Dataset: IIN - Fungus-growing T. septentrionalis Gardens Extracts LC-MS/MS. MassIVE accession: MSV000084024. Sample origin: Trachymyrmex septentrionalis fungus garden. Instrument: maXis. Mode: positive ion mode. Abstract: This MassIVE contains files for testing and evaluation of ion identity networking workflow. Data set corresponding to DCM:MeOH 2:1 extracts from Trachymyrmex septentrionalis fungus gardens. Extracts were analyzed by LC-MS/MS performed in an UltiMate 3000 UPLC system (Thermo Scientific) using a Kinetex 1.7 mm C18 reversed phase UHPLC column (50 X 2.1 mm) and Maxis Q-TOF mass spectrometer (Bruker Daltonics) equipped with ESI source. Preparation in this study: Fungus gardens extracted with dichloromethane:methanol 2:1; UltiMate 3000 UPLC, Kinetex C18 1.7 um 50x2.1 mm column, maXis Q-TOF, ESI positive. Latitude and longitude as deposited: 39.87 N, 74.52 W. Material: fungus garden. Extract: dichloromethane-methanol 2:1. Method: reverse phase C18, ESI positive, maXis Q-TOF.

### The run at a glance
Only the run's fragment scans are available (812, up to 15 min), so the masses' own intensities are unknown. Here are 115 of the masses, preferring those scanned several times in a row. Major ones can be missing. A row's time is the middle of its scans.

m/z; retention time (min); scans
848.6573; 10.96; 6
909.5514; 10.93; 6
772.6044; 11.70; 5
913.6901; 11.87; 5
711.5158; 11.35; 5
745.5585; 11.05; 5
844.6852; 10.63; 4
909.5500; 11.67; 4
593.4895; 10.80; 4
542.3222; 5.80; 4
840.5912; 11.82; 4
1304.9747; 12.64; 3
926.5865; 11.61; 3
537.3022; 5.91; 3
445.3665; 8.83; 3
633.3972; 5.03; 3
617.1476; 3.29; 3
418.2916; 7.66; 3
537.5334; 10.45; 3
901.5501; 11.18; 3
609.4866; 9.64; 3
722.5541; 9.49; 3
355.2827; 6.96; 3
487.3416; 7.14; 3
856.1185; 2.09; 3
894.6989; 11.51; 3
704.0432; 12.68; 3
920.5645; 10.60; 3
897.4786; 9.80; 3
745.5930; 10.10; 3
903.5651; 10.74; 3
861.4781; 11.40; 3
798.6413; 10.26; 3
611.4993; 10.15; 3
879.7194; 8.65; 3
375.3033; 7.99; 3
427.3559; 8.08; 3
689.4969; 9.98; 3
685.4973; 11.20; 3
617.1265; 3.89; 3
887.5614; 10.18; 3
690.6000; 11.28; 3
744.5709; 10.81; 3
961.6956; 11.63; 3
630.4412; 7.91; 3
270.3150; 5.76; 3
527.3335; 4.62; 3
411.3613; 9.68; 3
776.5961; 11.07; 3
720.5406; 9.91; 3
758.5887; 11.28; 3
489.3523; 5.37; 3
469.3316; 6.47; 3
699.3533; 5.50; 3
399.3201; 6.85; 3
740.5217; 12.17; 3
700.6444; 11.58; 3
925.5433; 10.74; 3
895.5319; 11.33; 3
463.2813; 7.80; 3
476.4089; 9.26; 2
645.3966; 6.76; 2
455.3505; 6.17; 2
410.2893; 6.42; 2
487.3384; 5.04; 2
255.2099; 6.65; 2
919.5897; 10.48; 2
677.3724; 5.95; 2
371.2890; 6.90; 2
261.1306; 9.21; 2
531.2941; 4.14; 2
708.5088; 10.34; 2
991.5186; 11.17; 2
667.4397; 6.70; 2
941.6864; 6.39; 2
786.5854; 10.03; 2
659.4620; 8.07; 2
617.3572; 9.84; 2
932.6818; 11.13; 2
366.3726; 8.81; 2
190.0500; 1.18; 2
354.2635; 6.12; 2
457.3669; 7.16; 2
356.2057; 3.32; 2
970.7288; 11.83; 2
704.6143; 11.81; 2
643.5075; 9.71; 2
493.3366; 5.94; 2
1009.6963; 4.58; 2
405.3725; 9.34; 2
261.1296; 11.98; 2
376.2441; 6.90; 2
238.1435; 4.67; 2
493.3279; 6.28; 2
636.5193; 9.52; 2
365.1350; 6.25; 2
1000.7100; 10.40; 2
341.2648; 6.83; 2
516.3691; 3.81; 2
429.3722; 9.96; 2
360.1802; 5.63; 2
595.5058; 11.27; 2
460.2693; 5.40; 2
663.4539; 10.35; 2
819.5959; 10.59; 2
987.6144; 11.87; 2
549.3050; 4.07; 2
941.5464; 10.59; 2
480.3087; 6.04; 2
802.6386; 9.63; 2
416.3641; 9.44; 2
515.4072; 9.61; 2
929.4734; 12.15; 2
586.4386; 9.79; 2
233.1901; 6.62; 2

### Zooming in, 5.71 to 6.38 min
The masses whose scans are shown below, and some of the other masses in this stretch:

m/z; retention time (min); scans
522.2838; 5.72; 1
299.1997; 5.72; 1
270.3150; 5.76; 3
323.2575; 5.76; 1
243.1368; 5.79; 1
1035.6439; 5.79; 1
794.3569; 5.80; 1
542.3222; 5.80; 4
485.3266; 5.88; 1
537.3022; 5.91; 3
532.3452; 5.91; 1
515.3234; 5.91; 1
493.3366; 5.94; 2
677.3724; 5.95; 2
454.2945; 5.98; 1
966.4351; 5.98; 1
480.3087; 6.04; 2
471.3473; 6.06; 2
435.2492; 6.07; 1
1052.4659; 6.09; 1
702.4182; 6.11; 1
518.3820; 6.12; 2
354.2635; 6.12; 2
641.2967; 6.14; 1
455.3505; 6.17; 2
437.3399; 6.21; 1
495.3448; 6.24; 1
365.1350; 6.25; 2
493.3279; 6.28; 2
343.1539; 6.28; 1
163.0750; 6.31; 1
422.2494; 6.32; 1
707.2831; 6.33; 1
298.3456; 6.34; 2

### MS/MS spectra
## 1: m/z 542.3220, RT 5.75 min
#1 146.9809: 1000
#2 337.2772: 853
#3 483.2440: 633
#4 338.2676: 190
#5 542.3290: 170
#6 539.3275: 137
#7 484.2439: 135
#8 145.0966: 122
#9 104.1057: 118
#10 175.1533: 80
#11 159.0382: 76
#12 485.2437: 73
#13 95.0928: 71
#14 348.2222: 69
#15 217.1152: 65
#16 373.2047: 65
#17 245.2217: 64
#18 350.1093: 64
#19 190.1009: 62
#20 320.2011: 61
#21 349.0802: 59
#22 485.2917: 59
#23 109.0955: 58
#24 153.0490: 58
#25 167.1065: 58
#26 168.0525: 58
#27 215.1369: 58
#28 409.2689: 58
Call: Ion formula probably C28H49NO7P+.

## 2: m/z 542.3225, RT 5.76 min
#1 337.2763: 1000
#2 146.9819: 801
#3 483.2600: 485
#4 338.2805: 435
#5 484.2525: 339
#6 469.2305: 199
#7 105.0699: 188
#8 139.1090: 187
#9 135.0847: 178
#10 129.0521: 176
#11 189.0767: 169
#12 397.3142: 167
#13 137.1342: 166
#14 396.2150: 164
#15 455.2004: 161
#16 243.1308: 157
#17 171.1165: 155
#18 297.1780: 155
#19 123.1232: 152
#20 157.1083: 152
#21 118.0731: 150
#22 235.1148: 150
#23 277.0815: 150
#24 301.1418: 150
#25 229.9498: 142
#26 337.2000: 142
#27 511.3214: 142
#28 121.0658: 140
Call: Ion formula probably C28H49NO7P+. This scan alone may not settle the call.

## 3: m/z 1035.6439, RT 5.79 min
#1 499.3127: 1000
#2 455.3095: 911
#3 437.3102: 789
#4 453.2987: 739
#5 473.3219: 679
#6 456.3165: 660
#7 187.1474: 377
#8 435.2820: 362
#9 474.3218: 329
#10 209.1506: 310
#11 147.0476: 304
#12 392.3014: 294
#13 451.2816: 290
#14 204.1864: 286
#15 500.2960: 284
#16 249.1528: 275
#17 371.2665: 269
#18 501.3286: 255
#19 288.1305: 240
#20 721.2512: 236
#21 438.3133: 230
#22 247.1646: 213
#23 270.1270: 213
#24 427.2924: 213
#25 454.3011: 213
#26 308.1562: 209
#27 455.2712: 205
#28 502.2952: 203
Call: Ion formula probably C52H97N2O14P2+. This ion alone may not settle the call.

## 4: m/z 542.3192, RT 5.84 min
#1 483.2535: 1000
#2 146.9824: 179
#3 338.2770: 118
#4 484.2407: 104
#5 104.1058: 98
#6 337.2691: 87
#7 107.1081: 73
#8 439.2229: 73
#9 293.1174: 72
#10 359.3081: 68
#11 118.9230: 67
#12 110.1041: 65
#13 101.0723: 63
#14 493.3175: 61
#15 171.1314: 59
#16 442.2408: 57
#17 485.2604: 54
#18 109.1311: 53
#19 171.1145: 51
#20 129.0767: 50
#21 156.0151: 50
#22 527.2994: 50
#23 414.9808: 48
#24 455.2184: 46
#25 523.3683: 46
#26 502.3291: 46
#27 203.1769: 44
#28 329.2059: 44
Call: Ion formula probably C28H49NO7P+. This scan alone may not settle the call.

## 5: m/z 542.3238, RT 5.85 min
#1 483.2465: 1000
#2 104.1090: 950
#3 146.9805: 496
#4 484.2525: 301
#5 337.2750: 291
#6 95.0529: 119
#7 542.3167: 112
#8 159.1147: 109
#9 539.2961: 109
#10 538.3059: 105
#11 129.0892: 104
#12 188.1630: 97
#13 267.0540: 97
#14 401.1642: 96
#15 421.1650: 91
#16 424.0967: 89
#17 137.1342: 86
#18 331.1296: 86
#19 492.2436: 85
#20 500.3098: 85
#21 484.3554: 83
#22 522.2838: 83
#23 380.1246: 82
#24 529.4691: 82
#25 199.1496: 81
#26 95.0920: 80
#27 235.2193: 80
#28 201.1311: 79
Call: Assigned product ions: 483.2465 C25H40O7P+, 337.2750 C21H37O3+. Ion formula probably C28H49NO7P+.

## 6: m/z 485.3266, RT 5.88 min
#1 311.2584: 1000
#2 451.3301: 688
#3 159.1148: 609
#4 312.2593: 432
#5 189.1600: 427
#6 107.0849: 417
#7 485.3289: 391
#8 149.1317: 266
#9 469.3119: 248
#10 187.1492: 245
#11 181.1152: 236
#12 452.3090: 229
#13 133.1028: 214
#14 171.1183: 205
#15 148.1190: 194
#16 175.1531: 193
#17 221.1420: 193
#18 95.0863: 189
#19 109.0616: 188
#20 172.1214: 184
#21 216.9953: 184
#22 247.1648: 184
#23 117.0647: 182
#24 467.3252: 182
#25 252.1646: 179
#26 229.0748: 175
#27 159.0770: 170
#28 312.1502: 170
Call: Low-mass fragments fit 117.0647 C4H9N2O2+, 95.0863 C7H11+. No formula scored well. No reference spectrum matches.

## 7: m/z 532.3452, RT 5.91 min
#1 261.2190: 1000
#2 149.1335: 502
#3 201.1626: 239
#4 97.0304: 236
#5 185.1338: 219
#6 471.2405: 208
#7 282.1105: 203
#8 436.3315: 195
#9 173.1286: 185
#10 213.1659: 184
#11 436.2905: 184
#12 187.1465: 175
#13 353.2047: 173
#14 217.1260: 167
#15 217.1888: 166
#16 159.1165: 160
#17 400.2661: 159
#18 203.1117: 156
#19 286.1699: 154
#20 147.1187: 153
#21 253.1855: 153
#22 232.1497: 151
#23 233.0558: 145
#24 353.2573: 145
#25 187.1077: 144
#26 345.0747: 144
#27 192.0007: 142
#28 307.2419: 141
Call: Low-mass fragments fit 159.1165 C12H15+, 149.1335 C11H17+. No formula scored well. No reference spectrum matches.

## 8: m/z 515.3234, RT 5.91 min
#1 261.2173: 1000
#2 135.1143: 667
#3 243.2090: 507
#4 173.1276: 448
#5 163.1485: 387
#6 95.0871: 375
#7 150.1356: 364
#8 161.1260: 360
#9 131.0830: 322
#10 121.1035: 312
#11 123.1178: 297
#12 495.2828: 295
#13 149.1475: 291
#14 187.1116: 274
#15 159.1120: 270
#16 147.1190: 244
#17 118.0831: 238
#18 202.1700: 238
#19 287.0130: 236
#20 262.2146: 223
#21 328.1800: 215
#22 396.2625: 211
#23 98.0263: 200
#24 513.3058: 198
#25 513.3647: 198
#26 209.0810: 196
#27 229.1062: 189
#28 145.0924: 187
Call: Low-mass fragments fit 163.1485 C12H19+, 123.1178 C9H15+. No formula scored well. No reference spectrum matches.

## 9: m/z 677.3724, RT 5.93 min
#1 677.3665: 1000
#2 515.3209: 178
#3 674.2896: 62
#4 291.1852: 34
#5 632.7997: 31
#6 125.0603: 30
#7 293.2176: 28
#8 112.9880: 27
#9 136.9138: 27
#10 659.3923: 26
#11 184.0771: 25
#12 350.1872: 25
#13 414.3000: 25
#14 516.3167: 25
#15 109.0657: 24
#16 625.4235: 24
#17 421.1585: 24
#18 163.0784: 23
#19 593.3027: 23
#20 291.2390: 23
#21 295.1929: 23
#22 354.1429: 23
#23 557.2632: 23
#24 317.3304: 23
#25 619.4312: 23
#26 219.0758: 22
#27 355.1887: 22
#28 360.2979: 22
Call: Precursor loses C6H10O5 to 515.3209. Low-mass fragments fit 109.0657 C7H9O+. No formula scored well. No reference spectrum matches.

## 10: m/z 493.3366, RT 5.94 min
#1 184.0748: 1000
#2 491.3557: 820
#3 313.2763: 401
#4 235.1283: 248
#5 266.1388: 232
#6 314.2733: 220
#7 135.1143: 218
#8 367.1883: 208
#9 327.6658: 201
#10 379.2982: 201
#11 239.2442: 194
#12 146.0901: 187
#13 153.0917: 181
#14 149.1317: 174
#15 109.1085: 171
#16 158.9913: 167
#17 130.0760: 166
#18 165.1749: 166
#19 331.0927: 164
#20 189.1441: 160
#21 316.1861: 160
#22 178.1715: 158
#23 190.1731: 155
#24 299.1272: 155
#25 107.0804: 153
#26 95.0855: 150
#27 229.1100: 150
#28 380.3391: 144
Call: Precursor loses C6H12O6 to 313.2763. Low-mass fragments fit 107.0804 C3H11N2O2+, 95.0855 C7H11+. No formula scored well. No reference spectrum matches.

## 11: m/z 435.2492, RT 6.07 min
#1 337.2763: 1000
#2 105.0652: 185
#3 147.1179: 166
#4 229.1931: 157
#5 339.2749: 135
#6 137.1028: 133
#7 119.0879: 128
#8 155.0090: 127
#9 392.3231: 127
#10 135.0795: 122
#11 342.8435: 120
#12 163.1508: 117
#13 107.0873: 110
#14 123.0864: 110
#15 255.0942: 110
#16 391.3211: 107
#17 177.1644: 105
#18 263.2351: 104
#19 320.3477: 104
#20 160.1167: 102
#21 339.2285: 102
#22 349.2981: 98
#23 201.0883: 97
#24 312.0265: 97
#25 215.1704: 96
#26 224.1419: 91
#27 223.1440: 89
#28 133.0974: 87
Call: Tentatively the lipid LPA 18:2 (C21H39O7P, [M+H]+).

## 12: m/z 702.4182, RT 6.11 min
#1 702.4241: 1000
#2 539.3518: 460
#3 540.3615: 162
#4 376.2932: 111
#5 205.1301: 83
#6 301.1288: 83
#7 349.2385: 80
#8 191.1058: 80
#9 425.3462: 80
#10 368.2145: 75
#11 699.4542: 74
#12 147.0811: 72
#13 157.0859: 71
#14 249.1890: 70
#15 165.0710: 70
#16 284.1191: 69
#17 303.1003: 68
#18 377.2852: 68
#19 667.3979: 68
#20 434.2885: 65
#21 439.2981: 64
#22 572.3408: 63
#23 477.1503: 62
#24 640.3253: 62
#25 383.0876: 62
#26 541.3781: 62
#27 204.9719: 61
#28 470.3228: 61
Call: No formula scored well. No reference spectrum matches.

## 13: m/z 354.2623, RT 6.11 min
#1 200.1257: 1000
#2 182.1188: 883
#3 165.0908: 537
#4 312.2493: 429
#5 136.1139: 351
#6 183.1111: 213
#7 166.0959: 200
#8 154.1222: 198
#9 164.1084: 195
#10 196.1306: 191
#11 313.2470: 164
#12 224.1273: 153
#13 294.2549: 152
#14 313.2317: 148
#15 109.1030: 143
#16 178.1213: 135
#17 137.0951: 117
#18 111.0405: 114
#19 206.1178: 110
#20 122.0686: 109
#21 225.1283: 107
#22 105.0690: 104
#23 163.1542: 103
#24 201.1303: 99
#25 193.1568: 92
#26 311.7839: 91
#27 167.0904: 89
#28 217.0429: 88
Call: Ion C20H36NO4+, likely [M+H]+ of C20H35NO4; structure open. Some main peaks are unassigned, so the spectrum may be mixed.

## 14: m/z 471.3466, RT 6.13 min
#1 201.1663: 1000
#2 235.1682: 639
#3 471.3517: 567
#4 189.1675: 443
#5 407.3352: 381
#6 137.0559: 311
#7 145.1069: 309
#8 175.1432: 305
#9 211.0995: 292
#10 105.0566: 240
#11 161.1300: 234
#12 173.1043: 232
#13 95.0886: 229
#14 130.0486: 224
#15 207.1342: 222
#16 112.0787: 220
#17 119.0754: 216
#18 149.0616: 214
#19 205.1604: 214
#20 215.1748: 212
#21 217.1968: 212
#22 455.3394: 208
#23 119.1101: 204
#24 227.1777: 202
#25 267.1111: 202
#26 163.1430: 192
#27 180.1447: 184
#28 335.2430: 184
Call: Low-mass fragments fit 163.1430 C7H19N2O2+, 145.1069 C5H13N4O+. No formula scored well. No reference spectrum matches.

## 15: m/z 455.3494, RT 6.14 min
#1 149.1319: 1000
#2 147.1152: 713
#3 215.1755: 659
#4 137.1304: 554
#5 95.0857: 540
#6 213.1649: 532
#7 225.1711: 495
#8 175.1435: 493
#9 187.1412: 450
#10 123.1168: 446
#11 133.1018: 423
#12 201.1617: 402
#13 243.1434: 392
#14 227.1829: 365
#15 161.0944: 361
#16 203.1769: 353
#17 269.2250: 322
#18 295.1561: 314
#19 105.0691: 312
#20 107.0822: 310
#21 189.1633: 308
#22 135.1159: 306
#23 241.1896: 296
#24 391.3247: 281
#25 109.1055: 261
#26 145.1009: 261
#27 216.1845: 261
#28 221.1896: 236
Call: The ion is C30H47O3+. Some main peaks are unassigned, so the spectrum may be mixed.

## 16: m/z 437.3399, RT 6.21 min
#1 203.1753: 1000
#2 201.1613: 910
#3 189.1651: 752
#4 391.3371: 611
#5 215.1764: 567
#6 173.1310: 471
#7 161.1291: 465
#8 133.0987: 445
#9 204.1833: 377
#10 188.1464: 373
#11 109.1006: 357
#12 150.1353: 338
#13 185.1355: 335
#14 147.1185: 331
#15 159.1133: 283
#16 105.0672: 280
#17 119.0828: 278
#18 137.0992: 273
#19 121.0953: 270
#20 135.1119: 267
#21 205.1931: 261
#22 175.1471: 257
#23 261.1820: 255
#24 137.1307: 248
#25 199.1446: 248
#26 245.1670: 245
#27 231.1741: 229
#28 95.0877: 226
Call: Precursor loses CH2O2 to 391.3371. The ion is C30H45O2+. Some main peaks are unassigned, so the spectrum may be mixed.

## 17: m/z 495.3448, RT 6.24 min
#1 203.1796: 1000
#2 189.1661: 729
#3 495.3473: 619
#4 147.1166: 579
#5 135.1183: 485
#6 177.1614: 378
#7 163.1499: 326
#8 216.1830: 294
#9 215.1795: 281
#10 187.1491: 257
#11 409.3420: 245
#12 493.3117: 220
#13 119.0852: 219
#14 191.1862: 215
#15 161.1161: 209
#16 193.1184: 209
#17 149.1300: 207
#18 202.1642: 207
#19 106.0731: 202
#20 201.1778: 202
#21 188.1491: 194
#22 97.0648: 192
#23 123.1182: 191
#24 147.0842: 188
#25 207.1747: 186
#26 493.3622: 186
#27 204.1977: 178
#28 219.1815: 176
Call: Precursor loses C3H2O3 to 409.3420. The ion is C30H48NaO4+. This ion alone may not settle the call.

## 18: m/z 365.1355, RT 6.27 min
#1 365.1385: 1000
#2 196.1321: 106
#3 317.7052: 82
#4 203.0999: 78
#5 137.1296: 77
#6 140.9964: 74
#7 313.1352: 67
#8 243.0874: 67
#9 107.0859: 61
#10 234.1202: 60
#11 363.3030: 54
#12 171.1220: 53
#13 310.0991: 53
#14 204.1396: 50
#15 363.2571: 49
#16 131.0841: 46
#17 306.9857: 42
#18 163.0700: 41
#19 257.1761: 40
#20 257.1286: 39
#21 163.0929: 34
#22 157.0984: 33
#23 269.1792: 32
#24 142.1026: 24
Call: The ion is C20H22NaO5+. This ion alone may not settle the call.

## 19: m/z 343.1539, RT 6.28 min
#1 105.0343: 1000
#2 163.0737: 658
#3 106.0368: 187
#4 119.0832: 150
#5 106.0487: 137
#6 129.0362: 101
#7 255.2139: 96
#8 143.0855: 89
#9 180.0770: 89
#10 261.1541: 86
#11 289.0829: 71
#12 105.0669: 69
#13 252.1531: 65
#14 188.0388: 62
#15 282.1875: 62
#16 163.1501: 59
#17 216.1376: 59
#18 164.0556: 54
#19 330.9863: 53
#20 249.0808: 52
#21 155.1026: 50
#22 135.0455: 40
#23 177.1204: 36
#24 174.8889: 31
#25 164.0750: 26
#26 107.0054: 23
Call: Tentatively Di(propylene glycol) dibenzoate, CC(COCC(C)OC(=O)c1ccccc1)OC(=O)c1ccccc1 or a related isomer (C20H22O5, [M+H]+). Some main peaks are unassigned, so the spectrum may be mixed.

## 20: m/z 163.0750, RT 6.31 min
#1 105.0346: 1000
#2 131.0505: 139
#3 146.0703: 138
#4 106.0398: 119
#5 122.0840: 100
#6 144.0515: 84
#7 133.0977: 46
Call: Likely Benzoylacetone, CC(=O)CC(=O)c1ccccc1 (C10H10O2, [M+H]+). This scan alone may not settle the call.
Structure candidates for C10H10O2 [M+H]+, most likely first: Benzoylacetone, CC(=O)CC(=O)c1ccccc1 (0.70) | something else (0.30)

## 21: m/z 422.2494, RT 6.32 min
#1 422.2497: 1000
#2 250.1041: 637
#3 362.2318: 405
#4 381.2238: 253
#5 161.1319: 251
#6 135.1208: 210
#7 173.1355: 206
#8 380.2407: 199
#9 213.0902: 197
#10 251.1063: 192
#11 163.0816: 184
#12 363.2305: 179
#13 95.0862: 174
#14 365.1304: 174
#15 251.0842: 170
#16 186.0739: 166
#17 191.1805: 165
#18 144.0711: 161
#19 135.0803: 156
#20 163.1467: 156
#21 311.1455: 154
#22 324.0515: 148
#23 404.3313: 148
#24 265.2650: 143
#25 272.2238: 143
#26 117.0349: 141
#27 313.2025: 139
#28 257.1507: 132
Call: Precursor loses C2H2O to 380.2407. Low-mass fragments fit 95.0862 C7H11+. No formula scored well. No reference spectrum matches.

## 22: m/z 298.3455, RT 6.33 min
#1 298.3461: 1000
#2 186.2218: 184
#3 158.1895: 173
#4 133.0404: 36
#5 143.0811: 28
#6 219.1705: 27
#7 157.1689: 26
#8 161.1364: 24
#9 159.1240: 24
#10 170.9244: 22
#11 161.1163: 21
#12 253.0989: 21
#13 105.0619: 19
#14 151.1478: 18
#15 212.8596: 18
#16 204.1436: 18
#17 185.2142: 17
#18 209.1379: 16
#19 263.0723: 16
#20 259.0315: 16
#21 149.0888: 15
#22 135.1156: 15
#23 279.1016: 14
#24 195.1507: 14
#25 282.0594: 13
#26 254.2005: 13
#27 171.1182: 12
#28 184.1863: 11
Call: Ion formula probably C20H44N+. Likely class: Organonitrogen compounds.

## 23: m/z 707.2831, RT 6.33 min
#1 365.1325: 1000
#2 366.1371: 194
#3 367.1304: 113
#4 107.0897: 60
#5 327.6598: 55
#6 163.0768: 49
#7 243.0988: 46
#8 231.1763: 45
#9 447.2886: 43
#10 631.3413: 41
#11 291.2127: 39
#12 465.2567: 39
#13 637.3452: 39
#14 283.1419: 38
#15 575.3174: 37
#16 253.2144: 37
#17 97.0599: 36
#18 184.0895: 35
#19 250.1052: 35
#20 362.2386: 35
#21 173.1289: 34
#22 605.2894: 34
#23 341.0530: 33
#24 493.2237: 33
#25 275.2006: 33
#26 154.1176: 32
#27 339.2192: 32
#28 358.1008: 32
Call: Comes out with scan 19, and together they fit one molecule, C20H22O5, as [M+H]+ there and [2M+Na]+ here. Tentatively Di(propylene glycol) dibenzoate, CC(COCC(C)OC(=O)c1ccccc1)OC(=O)c1ccccc1 or a related isomer (C20H22O5, [2M+Na]+). This ion alone may not settle the call.

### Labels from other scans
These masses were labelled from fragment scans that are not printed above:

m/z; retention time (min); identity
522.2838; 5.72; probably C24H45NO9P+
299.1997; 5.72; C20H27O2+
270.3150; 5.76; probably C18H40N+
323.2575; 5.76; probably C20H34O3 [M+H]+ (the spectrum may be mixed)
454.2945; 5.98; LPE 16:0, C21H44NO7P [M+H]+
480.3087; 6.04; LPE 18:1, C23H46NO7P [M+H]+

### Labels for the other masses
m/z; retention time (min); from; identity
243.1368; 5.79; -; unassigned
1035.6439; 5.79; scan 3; tentatively C52H97N2O14P2+
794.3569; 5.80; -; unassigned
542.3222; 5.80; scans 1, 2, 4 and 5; tentatively C28H49NO7P+
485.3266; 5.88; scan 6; unassigned
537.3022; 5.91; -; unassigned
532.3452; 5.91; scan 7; unassigned
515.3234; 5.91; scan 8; unassigned
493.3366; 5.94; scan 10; unassigned
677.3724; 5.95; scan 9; unassigned
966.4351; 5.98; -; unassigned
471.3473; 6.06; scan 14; unassigned
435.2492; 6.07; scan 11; tentatively LPA 18:2, C21H39O7P [M+H]+
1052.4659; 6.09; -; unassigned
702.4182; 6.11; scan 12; unassigned
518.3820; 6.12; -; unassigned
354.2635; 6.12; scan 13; probably C20H35NO4 [M+H]+ (the spectrum may be mixed)
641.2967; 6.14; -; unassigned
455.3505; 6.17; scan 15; probably C30H47O3+ (the spectrum may be mixed)
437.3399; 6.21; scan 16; probably C30H45O2+ (the spectrum may be mixed)
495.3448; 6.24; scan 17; probably C30H48NaO4+
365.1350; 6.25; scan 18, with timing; probably [M+Na]+ of the molecule that gives 343.1539 (tentatively Di(propylene glycol) dibenzoate or an isomer), usually a lab contaminant
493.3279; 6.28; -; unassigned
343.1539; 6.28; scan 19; tentatively Di(propylene glycol) dibenzoate or an isomer, C20H22O5 [M+H]+ (the spectrum may be mixed), usually a lab contaminant
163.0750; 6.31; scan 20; likely Benzoylacetone, C10H10O2 [M+H]+
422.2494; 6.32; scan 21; unassigned
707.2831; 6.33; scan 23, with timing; probably [2M+Na]+ of the molecule that gives 343.1539 (tentatively Di(propylene glycol) dibenzoate or an isomer), usually a lab contaminant
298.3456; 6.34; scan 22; tentatively C20H44N+

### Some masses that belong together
- At 6.28 min, 3 masses probably come from one molecule, tentatively Di(propylene glycol) dibenzoate or an isomer (C20H22O5), usually a lab contaminant: 343.1539 [M+H]+, 365.1350 [M+Na]+ and 707.2831 [2M+Na]+.